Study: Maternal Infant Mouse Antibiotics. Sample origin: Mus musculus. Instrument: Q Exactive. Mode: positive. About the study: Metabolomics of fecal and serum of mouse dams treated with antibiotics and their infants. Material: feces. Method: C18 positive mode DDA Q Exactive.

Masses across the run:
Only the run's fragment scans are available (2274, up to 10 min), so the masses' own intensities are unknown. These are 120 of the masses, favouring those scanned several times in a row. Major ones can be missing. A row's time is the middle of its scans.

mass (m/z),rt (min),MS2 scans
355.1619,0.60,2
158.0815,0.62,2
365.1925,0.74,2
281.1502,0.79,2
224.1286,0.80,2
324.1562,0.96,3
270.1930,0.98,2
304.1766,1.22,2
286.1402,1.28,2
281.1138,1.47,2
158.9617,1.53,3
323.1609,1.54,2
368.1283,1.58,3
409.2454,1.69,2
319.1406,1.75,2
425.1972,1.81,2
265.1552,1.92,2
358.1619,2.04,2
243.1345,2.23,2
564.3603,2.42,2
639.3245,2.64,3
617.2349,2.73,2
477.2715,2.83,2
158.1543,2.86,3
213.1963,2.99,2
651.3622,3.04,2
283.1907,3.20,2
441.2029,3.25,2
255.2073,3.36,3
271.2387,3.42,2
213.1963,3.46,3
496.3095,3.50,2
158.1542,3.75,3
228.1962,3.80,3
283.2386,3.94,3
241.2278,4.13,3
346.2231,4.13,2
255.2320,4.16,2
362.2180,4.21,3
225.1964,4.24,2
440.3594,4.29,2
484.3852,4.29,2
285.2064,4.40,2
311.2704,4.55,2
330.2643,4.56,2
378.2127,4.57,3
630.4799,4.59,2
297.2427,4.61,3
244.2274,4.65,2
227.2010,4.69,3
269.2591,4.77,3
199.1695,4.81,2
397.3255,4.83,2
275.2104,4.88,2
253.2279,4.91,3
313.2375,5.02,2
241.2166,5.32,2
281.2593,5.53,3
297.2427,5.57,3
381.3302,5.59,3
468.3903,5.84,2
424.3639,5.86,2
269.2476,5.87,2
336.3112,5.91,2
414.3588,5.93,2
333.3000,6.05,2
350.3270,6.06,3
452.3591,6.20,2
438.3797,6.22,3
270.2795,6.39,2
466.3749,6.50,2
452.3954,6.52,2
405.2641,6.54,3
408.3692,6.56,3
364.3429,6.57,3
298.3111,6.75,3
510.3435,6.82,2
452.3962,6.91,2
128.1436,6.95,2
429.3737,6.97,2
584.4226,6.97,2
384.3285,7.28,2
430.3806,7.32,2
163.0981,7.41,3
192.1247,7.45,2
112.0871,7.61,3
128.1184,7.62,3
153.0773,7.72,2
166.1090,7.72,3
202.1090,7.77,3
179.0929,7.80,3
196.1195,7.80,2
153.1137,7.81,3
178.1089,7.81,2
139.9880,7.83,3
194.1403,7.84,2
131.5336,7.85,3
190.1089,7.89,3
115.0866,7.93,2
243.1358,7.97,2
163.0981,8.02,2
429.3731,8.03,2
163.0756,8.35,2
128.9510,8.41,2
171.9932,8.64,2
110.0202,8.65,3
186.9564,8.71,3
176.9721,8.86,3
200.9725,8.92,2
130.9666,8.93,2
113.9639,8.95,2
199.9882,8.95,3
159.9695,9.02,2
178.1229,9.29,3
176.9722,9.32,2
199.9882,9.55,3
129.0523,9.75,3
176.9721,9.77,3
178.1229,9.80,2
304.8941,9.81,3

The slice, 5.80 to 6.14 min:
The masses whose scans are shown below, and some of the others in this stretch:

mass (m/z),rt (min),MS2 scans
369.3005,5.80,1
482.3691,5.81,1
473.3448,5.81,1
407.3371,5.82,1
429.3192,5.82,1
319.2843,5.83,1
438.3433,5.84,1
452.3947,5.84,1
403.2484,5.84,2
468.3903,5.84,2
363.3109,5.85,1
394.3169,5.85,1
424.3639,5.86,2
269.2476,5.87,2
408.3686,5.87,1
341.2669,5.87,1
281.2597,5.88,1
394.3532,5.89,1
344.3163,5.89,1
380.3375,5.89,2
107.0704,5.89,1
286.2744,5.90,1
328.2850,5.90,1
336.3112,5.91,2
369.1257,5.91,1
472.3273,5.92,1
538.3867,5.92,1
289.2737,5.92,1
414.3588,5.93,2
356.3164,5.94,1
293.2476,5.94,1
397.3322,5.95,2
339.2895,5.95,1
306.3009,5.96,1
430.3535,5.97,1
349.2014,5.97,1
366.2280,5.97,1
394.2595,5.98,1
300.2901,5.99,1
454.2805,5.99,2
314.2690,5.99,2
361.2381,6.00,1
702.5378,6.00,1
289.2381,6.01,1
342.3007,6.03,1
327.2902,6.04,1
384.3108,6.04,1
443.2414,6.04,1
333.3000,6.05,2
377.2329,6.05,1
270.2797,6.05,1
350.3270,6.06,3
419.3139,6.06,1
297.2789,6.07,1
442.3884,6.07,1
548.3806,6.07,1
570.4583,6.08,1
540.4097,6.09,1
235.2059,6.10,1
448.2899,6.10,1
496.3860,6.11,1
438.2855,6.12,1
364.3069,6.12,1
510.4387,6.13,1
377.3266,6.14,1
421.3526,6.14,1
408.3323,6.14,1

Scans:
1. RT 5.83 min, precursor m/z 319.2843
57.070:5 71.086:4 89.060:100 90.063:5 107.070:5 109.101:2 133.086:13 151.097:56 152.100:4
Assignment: Putatively Triethylene Glycol Monododecyl Ether (C18H38O4, [M+H]+): CCCCCCCCCCCCOCCOCCOCCO Chain isomers are possible.
Peak assignments: 57.070 = C4H9+; 71.086 = C5H11+; 107.070 = C4H11O3+; 151.097 = C6H15O4+ (loss of C12H24)

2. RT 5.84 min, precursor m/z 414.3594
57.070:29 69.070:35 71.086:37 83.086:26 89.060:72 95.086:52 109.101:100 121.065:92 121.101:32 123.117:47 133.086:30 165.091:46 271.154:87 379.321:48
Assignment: Tentative composition C24H48NO4+. This scan alone may not settle the call.
Peak assignments: 57.070 = C4H9+; 69.070 = C5H9+; 71.086 = C5H11+; 83.086 = C6H11+; 95.086 = C7H11+; 109.101 = C8H13+; 121.065 = C8H9O+; 121.101 = C9H13+; 123.117 = C9H15+; 165.091 = C10H13O2+; 379.321 = C24H43O3+ (loss of H2O + NH3)

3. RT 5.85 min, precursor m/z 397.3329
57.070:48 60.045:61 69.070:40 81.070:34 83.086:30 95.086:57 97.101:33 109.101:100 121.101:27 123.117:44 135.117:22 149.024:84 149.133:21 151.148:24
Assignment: Likely formula C24H44O4 ([M+H]+, ion C24H45O4+).
Peak assignments: 57.070 = C4H9+; 69.070 = C5H9+; 81.070 = C6H9+; 83.086 = C6H11+; 95.086 = C7H11+; 97.101 = C7H13+; 109.101 = C8H13+; 121.101 = C9H13+; 123.117 = C9H15+; 135.117 = C10H15+; 149.133 = C11H17+; 151.148 = C11H19+

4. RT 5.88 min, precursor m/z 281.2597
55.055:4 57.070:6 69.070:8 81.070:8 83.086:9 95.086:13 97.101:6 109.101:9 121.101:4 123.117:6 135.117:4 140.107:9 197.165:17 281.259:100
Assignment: Tentative composition C17H33N2O+.
Peak assignments: 55.055 = C4H7+; 57.070 = C4H9+; 69.070 = C5H9+; 81.070 = C6H9+; 83.086 = C6H11+ (loss of C11H22N2O); 95.086 = C7H11+ (loss of C10H22N2O); 97.101 = C7H13+ (loss of C10H20N2O); 109.101 = C8H13+ (loss of C9H20N2O); 121.101 = C9H13+ (loss of C8H20N2O); 123.117 = C9H15+ (loss of C8H18N2O); 135.117 = C10H15+ (loss of C7H18N2O); 140.107 = C8H14NO+ (loss of C9H19N); 197.165 = C11H21N2O+ (loss of C6H12); 281.259 = C17H33N2O+ precursor

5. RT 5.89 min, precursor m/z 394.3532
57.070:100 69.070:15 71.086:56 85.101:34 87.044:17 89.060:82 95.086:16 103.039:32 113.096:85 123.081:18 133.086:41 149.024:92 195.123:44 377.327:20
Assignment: [M+NH4]+ of C21H44O5; a weak lead is 2-[2-[2-(2-tridecoxyethoxy)ethoxy]ethoxy]ethanol, CCCCCCCCCCCCCOCCOCCOCCOCCO or something close to it. Likely class: Organooxygen compounds.
Peak assignments: 57.070 = C4H9+; 69.070 = C5H9+; 71.086 = C5H11+; 85.101 = C6H13+; 87.044 = C4H7O2+; 95.086 = C7H11+; 103.039 = C4H7O3+; 113.096 = C7H13O+; 123.081 = C8H11O+; 195.123 = C8H19O5+ (loss of C13H29N); 377.327 = C21H45O5+ (loss of NH3)
Possible structures for C21H44O5 [M+NH4]+ (probability): 2-[2-[2-(2-tridecoxyethoxy)ethoxy]ethoxy]ethanol, CCCCCCCCCCCCCOCCOCCOCCOCCO 0.23; 2-[2-[2-[2-(11-methyldodecoxy)ethoxy]ethoxy]ethoxy]ethanol, CC(C)CCCCCCCCCCOCCOCCOCCOCCO 0.06; other 0.71

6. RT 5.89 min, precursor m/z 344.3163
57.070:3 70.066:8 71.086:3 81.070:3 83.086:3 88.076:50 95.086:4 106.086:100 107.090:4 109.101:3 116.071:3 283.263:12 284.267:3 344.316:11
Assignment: [M+H]+ of C20H41NO3; probably N,N-bis(2-hydroxyethyl)hexadecanamide, CCCCCCCCCCCCCCCC(=O)N(CCO)CCO or a near isomer. Likely class: Fatty Acyls.
Peak assignments: 70.066 = C4H8N+; 88.076 = C4H10NO+; 106.086 = C4H12NO2+; 283.263 = C18H35O2+ (loss of C2H7NO); 344.316 = C20H42NO3+ precursor

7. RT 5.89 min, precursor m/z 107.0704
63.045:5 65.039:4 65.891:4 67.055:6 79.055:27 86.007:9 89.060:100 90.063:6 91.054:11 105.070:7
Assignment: Ion formula C4H11O3+; adduct and structure open. Possibly formed in the source.
Peak assignments: 63.045 = C2H7O2+ (loss of C2H4O); 89.060 = C4H9O2+ (loss of H2O)

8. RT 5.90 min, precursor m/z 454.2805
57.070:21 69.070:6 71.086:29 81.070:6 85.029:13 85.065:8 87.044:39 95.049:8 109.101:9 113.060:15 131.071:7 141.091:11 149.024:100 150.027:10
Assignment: Candidate ion formulas, none certain: C24H40NO7+, score 0.87. If C24H40NO7+: peaks explained: 149.024 C8H5O3+, 141.091 C8H13O2+, 131.071 C6H11O3+, 113.060 C6H9O2+, 109.101 C8H13+, 95.049 C6H7O+, 87.044 C4H7O2+, 85.065 C5H9O+, 85.029 C4H5O2+, 81.070 C6H9+, 71.086 C5H11+, 69.070 C5H9+, 57.070 C4H9+. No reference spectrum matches.

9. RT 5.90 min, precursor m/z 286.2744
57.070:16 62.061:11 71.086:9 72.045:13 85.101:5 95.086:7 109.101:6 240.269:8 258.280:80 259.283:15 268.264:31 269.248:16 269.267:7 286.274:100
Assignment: Likely formula C17H35NO2 ([M+H]+, ion C17H36NO2+).
Peak assignments: 57.070 = C4H9+; 62.061 = C2H8NO+; 71.086 = C5H11+; 72.045 = C3H6NO+; 85.101 = C6H13+; 95.086 = C7H11+; 109.101 = C8H13+; 240.269 = C16H34N+ (loss of CH2O2); 258.280 = C16H36NO+ (loss of CO); 268.264 = C17H34NO+ (loss of H2O); 269.248 = C17H33O2+ (loss of NH3); 286.274 = C17H36NO2+ precursor

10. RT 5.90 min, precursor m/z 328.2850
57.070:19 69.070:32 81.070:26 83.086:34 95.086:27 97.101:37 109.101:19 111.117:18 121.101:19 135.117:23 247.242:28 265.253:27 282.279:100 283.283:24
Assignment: Ion formula C19H38NO3+; adduct and structure open.
Peak assignments: 57.070 = C4H9+; 69.070 = C5H9+; 81.070 = C6H9+; 83.086 = C6H11+; 95.086 = C7H11+; 97.101 = C7H13+; 109.101 = C8H13+; 111.117 = C8H15+; 121.101 = C9H13+; 135.117 = C10H15+; 247.242 = C18H31+; 265.253 = C18H33O+ (loss of CH5NO2); 282.279 = C18H36NO+ (loss of CH2O2)

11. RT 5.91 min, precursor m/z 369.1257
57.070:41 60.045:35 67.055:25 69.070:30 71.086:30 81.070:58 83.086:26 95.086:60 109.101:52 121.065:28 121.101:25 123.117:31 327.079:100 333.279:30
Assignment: Precursor loses C3H6 to 327.079. Small ions: 123.117 C9H15+, 121.101 C9H13+, 121.065 C8H9O+, 109.101 C8H13+, 95.086 C7H11+, 83.086 C6H11+, 81.070 C6H9+, 71.086 C5H11+, 69.070 C5H9+, 67.055 C5H7+, 60.045 C2H6NO+, 57.070 C4H9+. No confident formula. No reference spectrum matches.

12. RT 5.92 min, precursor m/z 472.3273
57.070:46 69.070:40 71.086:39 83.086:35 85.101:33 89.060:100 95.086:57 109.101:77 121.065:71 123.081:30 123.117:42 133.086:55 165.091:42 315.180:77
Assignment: Formula only (level 4): ion C25H46NO7+; adduct uncertain.
Peak assignments: 57.070 = C4H9+; 69.070 = C5H9+; 71.086 = C5H11+; 83.086 = C6H11+; 85.101 = C6H13+; 95.086 = C7H11+; 109.101 = C8H13+; 121.065 = C8H9O+; 123.081 = C8H11O+; 123.117 = C9H15+; 165.091 = C10H13O2+; 315.180 = C16H27O6+ (loss of C9H19NO)

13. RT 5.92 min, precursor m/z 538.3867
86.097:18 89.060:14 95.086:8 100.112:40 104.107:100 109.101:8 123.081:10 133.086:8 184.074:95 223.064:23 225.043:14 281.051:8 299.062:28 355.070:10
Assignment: Fragments are those of a lysophosphatidylcholine. Mass fits LPC 19:0, C27H56NO7P, as [M+H]+. The spectrum gives chain length, not branching or attachment site.
Peak assignments: 86.097 = C5H12N+; 95.086 = C7H11+; 100.112 = C6H14N+; 104.107 = C5H14NO+; 109.101 = C8H13+; 123.081 = C8H11O+; 184.074 = C5H15NO4P+

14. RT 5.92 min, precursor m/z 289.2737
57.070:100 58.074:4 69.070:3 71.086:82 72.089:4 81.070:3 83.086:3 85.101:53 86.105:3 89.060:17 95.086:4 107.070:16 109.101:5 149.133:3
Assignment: Likely formula C17H36O3 ([M+H]+, ion C17H37O3+).
Peak assignments: 57.070 = C4H9+; 71.086 = C5H11+; 85.101 = C6H13+; 95.086 = C7H11+; 107.070 = C4H11O3+ (loss of C13H26); 109.101 = C8H13+
Possible structures for C17H36O3 [M+H]+ (probability): 2-(2-tridecoxyethoxy)ethanol, CCCCCCCCCCCCCOCCOCCO 0.24; 2-[2-(11-methyldodecoxy)ethoxy]ethanol, CC(C)CCCCCCCCCCOCCOCCO 0.03; other 0.73

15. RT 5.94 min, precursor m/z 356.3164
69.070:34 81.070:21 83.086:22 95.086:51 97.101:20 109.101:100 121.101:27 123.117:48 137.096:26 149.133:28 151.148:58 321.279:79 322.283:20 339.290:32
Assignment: Likely formula C21H38O3 ([M+NH4]+, ion C21H42NO3+).
Peak assignments: 69.070 = C5H9+; 81.070 = C6H9+; 83.086 = C6H11+; 95.086 = C7H11+; 97.101 = C7H13+; 109.101 = C8H13+; 121.101 = C9H13+; 123.117 = C9H15+; 137.096 = C9H13O+; 149.133 = C11H17+; 151.148 = C11H19+; 321.279 = C21H37O2+ (loss of H2O + NH3); 339.290 = C21H39O3+ (loss of NH3)

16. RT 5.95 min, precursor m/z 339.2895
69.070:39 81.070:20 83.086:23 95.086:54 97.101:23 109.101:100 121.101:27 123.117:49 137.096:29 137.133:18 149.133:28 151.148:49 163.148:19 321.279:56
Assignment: Elutes with scan 15, and together they fit one molecule, C21H38O3, as [M+NH4]+ there and [M+H]+ here. That would make the ion C21H39O3+.
Peak assignments: 69.070 = C5H9+; 81.070 = C6H9+; 83.086 = C6H11+; 95.086 = C7H11+; 97.101 = C7H13+; 109.101 = C8H13+; 121.101 = C9H13+; 123.117 = C9H15+; 137.096 = C9H13O+; 137.133 = C10H17+; 149.133 = C11H17+ (loss of C10H22O3); 151.148 = C11H19+ (loss of C10H20O3); 163.148 = C12H19+ (loss of C9H20O3); 321.279 = C21H37O2+ (loss of H2O)

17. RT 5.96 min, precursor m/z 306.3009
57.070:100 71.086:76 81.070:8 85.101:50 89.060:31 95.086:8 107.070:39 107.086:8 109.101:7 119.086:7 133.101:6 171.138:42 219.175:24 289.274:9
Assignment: Elutes with scan 14, and together they fit one molecule, C17H36O3, as [M+H]+ there and [M+NH4]+ here. That would make the ion C17H40NO3+.
Peak assignments: 57.070 = C4H9+; 71.086 = C5H11+; 81.070 = C6H9+; 85.101 = C6H13+; 95.086 = C7H11+; 107.070 = C4H11O3+ (loss of C13H29N); 107.086 = C8H11+; 109.101 = C8H13+; 289.274 = C17H37O3+ (loss of NH3)
Possible structures for C17H36O3 [M+NH4]+ (probability): 2-(2-tridecoxyethoxy)ethanol, CCCCCCCCCCCCCOCCOCCO 0.16; other 0.84

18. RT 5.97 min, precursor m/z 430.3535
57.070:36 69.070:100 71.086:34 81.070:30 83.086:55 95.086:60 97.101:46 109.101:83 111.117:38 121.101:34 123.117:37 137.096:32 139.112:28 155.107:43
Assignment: Likely formula C24H44O5 ([M+NH4]+, ion C24H48NO5+).
Peak assignments: 57.070 = C4H9+; 69.070 = C5H9+; 71.086 = C5H11+; 81.070 = C6H9+; 83.086 = C6H11+; 95.086 = C7H11+; 97.101 = C7H13+; 109.101 = C8H13+; 111.117 = C8H15+; 121.101 = C9H13+; 123.117 = C9H15+; 137.096 = C9H13O+; 139.112 = C9H15O+; 155.107 = C9H15O2+

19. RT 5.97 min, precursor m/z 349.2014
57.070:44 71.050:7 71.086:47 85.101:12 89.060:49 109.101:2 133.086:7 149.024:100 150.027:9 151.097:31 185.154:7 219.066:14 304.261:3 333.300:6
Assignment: Likely formula C20H28O5 ([M+H]+, ion C20H29O5+). Likely class: Benzene and substituted derivatives.
Peak assignments: 57.070 = C4H9+; 71.050 = C4H7O+; 71.086 = C5H11+; 85.101 = C6H13+; 149.024 = C8H5O3+; 151.097 = C6H15O4+ (loss of C14H14O); 185.154 = C11H21O2+ (loss of C9H8O3); 219.066 = C12H11O4+ (loss of C8H18O)

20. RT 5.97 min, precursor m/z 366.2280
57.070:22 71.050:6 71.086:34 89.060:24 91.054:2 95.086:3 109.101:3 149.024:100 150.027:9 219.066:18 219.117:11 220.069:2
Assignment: Appears at about the same time as scan 19, and together they fit one molecule, C20H28O5, as [M+H]+ there and [M+NH4]+ here. So this ion is probably C20H32NO5+.
Peak assignments: 57.070 = C4H9+; 71.050 = C4H7O+; 71.086 = C5H11+; 149.024 = C8H5O3+; 219.117 = C17H15+

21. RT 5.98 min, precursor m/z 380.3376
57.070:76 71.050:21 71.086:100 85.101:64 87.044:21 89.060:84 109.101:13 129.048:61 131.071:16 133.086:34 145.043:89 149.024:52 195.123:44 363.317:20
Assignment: [M+NH4]+ of C20H42O5; probably 3,6,9,12-Tetraoxatetracosan-1-ol, CCCCCCCCCCCCOCCOCCOCCOCCO or a near isomer. Likely class: Organooxygen compounds.
Peak assignments: 57.070 = C4H9+; 71.050 = C4H7O+; 71.086 = C5H11+; 85.101 = C6H13+; 87.044 = C4H7O2+; 109.101 = C8H13+; 131.071 = C6H11O3+; 195.123 = C8H19O5+ (loss of C12H27N)
Possible structures for C20H42O5 [M+NH4]+ (probability): 3,6,9,12-Tetraoxatetracosan-1-ol, CCCCCCCCCCCCOCCOCCOCCOCCO 0.22; 2-[2-[2-[2-(3-methylundecoxy)ethoxy]ethoxy]ethoxy]ethanol, CCCCCCCCC(C)CCOCCOCCOCCOCCO 0.07; CC(C)CC(C)CC(CC(C)C)OCCOCCOCCOCCO 0.05; 2-[2-[2-[2-(5-methylundecoxy)ethoxy]ethoxy]ethoxy]ethanol, CCCCCCC(C)CCCCOCCOCCOCCOCCO 0.04; 2-[2-[2-[2-(4-methylundecoxy)ethoxy]ethoxy]ethoxy]ethanol, CCCCCCCC(C)CCCOCCOCCOCCOCCO 0.04; other 0.58

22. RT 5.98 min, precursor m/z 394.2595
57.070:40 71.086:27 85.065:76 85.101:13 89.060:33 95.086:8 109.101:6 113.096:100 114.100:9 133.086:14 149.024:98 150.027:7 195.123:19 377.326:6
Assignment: Tentative composition C22H36NO5+.
Peak assignments: 57.070 = C4H9+; 71.086 = C5H11+; 85.065 = C5H9O+; 85.101 = C6H13+; 95.086 = C7H11+; 109.101 = C8H13+; 113.096 = C7H13O+; 149.024 = C8H5O3+; 195.123 = C8H19O5+ (loss of C14H17N)

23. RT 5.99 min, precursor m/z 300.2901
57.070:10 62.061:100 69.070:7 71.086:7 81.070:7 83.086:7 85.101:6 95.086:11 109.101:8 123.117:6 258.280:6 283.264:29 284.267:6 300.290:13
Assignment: Level 2: Palmitoylethanolamide | C18H37NO2 | [M+H]+ | C(CCCCCCCCCCC)CCCC(=O)NCCO In shorthand, NAE 16:0. Branching and double-bond position are not determined by this spectrum. Class: Organic acids and derivatives > Carboximidic acids and derivatives.
Peak assignments: 57.070 = C4H9+; 62.061 = C2H8NO+; 69.070 = C5H9+; 71.086 = C5H11+; 81.070 = C6H9+; 83.086 = C6H11+; 85.101 = C6H13+; 95.086 = C7H11+; 109.101 = C8H13+; 123.117 = C9H15+; 283.264 = C18H35O2+ (loss of NH3); 300.290 = C18H38NO2+ precursor

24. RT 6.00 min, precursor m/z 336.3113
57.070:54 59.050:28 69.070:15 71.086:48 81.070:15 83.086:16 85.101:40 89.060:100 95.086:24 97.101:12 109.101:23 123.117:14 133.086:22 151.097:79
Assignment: Elutes with scan 1, and together they fit one molecule, C18H38O4, as [M+H]+ there and [M+NH4]+ here. [M+NH4]+ of C18H38O4; probably Triethylene Glycol Monododecyl Ether, CCCCCCCCCCCCOCCOCCOCCO or a near isomer. Likely class: Organooxygen compounds.
Peak assignments: 57.070 = C4H9+; 59.050 = C3H7O+; 69.070 = C5H9+; 71.086 = C5H11+; 81.070 = C6H9+; 83.086 = C6H11+; 85.101 = C6H13+; 95.086 = C7H11+; 97.101 = C7H13+; 109.101 = C8H13+; 123.117 = C9H15+; 151.097 = C6H15O4+ (loss of C12H27N)

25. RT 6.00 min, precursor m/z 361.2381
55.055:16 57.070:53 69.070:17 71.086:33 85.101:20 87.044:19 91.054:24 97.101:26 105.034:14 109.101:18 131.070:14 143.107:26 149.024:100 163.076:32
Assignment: Tentative composition C22H33O4+.
Peak assignments: 55.055 = C4H7+; 57.070 = C4H9+; 69.070 = C5H9+; 71.086 = C5H11+; 85.101 = C6H13+; 87.044 = C4H7O2+; 91.054 = C7H7+; 97.101 = C7H13+; 105.034 = C7H5O+; 109.101 = C8H13+; 131.070 = C6H11O3+; 143.107 = C8H15O2+; 149.024 = C8H5O3+; 163.076 = C10H11O2+ (loss of C12H22O2)

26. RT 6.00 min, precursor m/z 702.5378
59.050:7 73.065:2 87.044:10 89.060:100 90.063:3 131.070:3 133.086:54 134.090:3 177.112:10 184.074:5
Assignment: Tentative composition C35H76NO12+.
Peak assignments: 59.050 = C3H7O+; 87.044 = C4H7O2+; 89.060 = C4H9O2+; 133.086 = C6H13O3+; 177.112 = C8H17O4+
Possible structures for C35H72O12 [M+NH4]+ (probability): CCCCCCCCCCCCCOCCOCCOCCOCCOCCOCCOCCOCCOCCOCCOCCO 0.41; other 0.59

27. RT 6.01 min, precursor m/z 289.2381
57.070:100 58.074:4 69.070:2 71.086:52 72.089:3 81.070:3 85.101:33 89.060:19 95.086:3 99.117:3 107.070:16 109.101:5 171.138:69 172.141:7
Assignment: Candidate ion formulas, none certain: C16H33O4+, score 0.84. The first would be C16H32O4 as [M+H]+. If C16H33O4+: assigned ions: 171.138 C10H19O2+, 109.101 C8H13+, 107.070 C4H11O3+, 85.101 C6H13+, 71.086 C5H11+, 57.070 C4H9+. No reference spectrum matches.

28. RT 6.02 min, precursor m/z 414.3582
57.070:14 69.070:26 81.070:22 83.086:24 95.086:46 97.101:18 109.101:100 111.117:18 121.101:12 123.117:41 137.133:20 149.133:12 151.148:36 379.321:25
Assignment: Appears at about the same time as scan 3, and together they fit one molecule, C24H44O4, as [M+H]+ there and [M+NH4]+ here. The ion is then C24H48NO4+.
Peak assignments: 57.070 = C4H9+; 69.070 = C5H9+; 81.070 = C6H9+; 83.086 = C6H11+; 95.086 = C7H11+; 97.101 = C7H13+; 109.101 = C8H13+; 111.117 = C8H15+; 121.101 = C9H13+; 123.117 = C9H15+; 137.133 = C10H17+; 149.133 = C11H17+; 151.148 = C11H19+; 379.321 = C24H43O3+ (loss of H2O + NH3)

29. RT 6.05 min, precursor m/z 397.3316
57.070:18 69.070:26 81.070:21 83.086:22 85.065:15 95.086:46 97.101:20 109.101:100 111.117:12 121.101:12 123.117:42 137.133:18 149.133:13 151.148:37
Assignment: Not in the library, but it fragments like FA 22:1 offset by +58.0055 = +C2H2O2. 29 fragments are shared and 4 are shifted. Formula C24H44O4, [M+H]+. The link is tentative.
Peak assignments: 57.070 = C4H9+; 69.070 = C5H9+; 81.070 = C6H9+; 83.086 = C6H11+; 85.065 = C5H9O+; 95.086 = C7H11+; 97.101 = C7H13+; 109.101 = C8H13+; 111.117 = C8H15+; 121.101 = C9H13+; 123.117 = C9H15+; 137.133 = C10H17+; 149.133 = C11H17+; 151.148 = C11H19+

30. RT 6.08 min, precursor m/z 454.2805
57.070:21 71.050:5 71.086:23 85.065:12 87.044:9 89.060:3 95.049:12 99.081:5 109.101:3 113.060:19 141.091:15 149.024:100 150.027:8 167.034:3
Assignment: Candidate ion formulas, none certain: C24H40NO7+, score 0.87. If C24H40NO7+: fragment formulas: 149.024 C8H5O3+, 141.091 C8H13O2+, 113.060 C6H9O2+, 99.081 C6H11O+, 95.049 C6H7O+, 87.044 C4H7O2+, 85.065 C5H9O+, 71.086 C5H11+, 71.050 C4H7O+, 57.070 C4H9+. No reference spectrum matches.

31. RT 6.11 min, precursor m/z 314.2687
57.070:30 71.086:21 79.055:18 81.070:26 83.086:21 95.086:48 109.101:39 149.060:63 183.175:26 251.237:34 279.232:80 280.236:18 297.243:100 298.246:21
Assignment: Likely formula C18H32O3 ([M+NH4]+, ion C18H36NO3+).
Peak assignments: 57.070 = C4H9+; 71.086 = C5H11+; 79.055 = C6H7+; 81.070 = C6H9+; 83.086 = C6H11+; 95.086 = C7H11+; 109.101 = C8H13+; 183.175 = C12H23O+ (loss of C6H13NO2); 251.237 = C17H31O+ (loss of CH5NO2); 279.232 = C18H31O2+ (loss of H2O + NH3); 297.243 = C18H33O3+ (loss of NH3)

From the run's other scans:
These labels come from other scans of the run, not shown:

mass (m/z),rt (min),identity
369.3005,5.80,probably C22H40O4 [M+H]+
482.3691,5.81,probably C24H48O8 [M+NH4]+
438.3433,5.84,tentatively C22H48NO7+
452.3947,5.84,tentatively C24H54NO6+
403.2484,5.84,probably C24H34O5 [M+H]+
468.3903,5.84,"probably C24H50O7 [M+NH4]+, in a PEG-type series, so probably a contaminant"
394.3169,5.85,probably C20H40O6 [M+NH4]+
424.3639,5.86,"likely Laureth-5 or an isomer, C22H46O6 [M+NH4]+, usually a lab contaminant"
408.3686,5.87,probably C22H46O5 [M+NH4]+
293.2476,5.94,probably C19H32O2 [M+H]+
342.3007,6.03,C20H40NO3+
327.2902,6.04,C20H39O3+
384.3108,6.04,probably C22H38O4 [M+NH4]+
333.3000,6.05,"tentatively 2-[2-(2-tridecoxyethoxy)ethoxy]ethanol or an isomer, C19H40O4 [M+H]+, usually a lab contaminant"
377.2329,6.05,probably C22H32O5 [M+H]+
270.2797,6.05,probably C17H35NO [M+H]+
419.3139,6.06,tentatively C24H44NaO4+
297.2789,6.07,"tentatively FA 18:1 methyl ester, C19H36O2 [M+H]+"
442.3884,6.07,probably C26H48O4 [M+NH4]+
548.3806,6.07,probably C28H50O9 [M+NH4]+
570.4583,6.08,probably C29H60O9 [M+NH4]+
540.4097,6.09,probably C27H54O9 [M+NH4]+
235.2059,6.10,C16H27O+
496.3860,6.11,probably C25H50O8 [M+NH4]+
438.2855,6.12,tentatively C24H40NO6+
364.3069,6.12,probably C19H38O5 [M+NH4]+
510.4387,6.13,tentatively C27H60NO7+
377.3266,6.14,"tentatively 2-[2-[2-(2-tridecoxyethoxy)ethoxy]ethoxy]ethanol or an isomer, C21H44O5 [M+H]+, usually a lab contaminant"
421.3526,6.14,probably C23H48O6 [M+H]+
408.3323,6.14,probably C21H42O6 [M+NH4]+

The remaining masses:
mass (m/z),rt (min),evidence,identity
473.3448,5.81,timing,"probably [M+Na]+ of the molecule that gives 468.3903 (C24H50O7), in a PEG-type series, so probably a contaminant"
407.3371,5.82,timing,"probably [M+H]+ of the molecule that gives 424.3639 (likely Laureth-5 or an isomer), usually a lab contaminant"
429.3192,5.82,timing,"probably [M+Na]+ of the molecule that gives 424.3639 (likely Laureth-5 or an isomer), usually a lab contaminant"
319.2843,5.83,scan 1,"putatively Triethylene Glycol Monododecyl Ether or an isomer, C18H38O4 [M+H]+, usually a lab contaminant"
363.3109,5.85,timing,"probably [M+H]+ of the molecule that gives 380.3375 (likely 3,6,9,12-Tetraoxatetracosan-1-ol or an isomer), usually a lab contaminant"
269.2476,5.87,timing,probably [M+H-NH3]+ of the molecule that gives 286.2744 (C17H35NO2)
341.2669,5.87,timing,"probably [M+Na]+ of the molecule that gives 319.2843 (putatively Triethylene Glycol Monododecyl Ether or an isomer), usually a lab contaminant"
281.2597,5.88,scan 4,tentatively C17H33N2O+
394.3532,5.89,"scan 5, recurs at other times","tentatively 2-[2-[2-(2-tridecoxyethoxy)ethoxy]ethoxy]ethanol or an isomer, C21H44O5 [M+NH4]+, usually a lab contaminant (perhaps background, or a peak's tail)"
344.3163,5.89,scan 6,"likely N,N-bis(2-hydroxyethyl)hexadecanamide or an isomer, C20H41NO3 [M+H]+, usually a lab contaminant"
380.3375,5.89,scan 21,"likely 3,6,9,12-Tetraoxatetracosan-1-ol or an isomer, C20H42O5 [M+NH4]+, usually a lab contaminant"
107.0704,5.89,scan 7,probably C4H11O3+
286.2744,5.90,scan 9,probably C17H35NO2 [M+H]+
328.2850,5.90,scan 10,C19H38NO3+
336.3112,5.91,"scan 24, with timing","probably [M+NH4]+ of the molecule that gives 319.2843 (putatively Triethylene Glycol Monododecyl Ether or an isomer), usually a lab contaminant"
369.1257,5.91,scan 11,not assigned
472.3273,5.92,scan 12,C25H46NO7+
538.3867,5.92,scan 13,"LPC 19:0, C27H56NO7P [M+H]+"
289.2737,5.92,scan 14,probably C17H36O3 [M+H]+
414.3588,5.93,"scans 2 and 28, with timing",probably [M+NH4]+ of the molecule that gives 397.3322 (C24H44O4)
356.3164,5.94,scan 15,probably C21H38O3 [M+NH4]+
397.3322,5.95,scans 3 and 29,probably C24H44O4 [M+H]+
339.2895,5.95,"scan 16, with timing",probably [M+H]+ of the molecule that gives 356.3164 (C21H38O3)
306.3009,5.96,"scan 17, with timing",probably [M+NH4]+ of the molecule that gives 289.2737 (C17H36O3)
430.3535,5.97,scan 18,probably C24H44O5 [M+NH4]+
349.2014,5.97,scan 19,probably C20H28O5 [M+H]+
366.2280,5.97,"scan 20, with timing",probably [M+NH4]+ of the molecule that gives 349.2014 (C20H28O5)
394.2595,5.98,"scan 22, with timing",probably [M+NH4]+ of the molecule that gives 377.2329 (C22H32O5)
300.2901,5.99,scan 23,"putatively Palmitoylethanolamide or an isomer, C18H37NO2 [M+H]+"
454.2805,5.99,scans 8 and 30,not assigned
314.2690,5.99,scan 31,probably C18H32O3 [M+NH4]+
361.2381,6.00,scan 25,tentatively C22H33O4+
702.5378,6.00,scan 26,tentatively C35H76NO12+
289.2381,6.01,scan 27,not assigned
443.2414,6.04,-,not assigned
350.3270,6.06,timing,"probably [M+NH4]+ of the molecule that gives 333.3000 (tentatively 2-[2-(2-tridecoxyethoxy)ethoxy]ethanol or an isomer), usually a lab contaminant"
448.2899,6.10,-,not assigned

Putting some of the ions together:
- At 5.83 min, 3 masses probably come from one molecule, putatively Triethylene Glycol Monododecyl Ether or an isomer (C18H38O4), usually a lab contaminant: 319.2843 [M+H]+, 341.2669 [M+Na]+ and 336.3112 [M+NH4]+.
- At 5.84 min, 2 masses probably come from one molecule, C24H50O7, in a PEG-type series, so probably a contaminant: 468.3903 [M+NH4]+ and 473.3448 [M+Na]+.
- At 5.86 min, 3 masses probably come from one molecule, likely Laureth-5 or an isomer (C22H46O6), usually a lab contaminant: 424.3639 [M+NH4]+, 407.3371 [M+H]+ and 429.3192 [M+Na]+.
- At 5.89 min, 2 masses probably come from one molecule, likely 3,6,9,12-Tetraoxatetracosan-1-ol or an isomer (C20H42O5), usually a lab contaminant: 380.3375 [M+NH4]+ and 363.3109 [M+H]+.
- At 5.90 min, 2 masses probably come from one molecule, C17H35NO2: 286.2744 [M+H]+ and 269.2476 [M+H-NH3]+.
- At 5.92 min, 2 masses probably come from one molecule, C17H36O3: 289.2737 [M+H]+ and 306.3009 [M+NH4]+.
- At 5.94 min, 2 masses probably come from one molecule, C21H38O3: 356.3164 [M+NH4]+ and 339.2895 [M+H]+.
- At 5.95 min, 2 masses probably come from one molecule, C24H44O4: 397.3322 [M+H]+ and 414.3588 [M+NH4]+.
- At 5.97 min, 2 masses probably come from one molecule, C20H28O5: 349.2014 [M+H]+ and 366.2280 [M+NH4]+.
- At 6.05 min, 2 masses probably come from one molecule, tentatively 2-[2-(2-tridecoxyethoxy)ethoxy]ethanol or an isomer (C19H40O4), usually a lab contaminant: 333.3000 [M+H]+ and 350.3270 [M+NH4]+.
- At 6.05 min, 2 masses probably come from one molecule, C22H32O5: 377.2329 [M+H]+ and 394.2595 [M+NH4]+.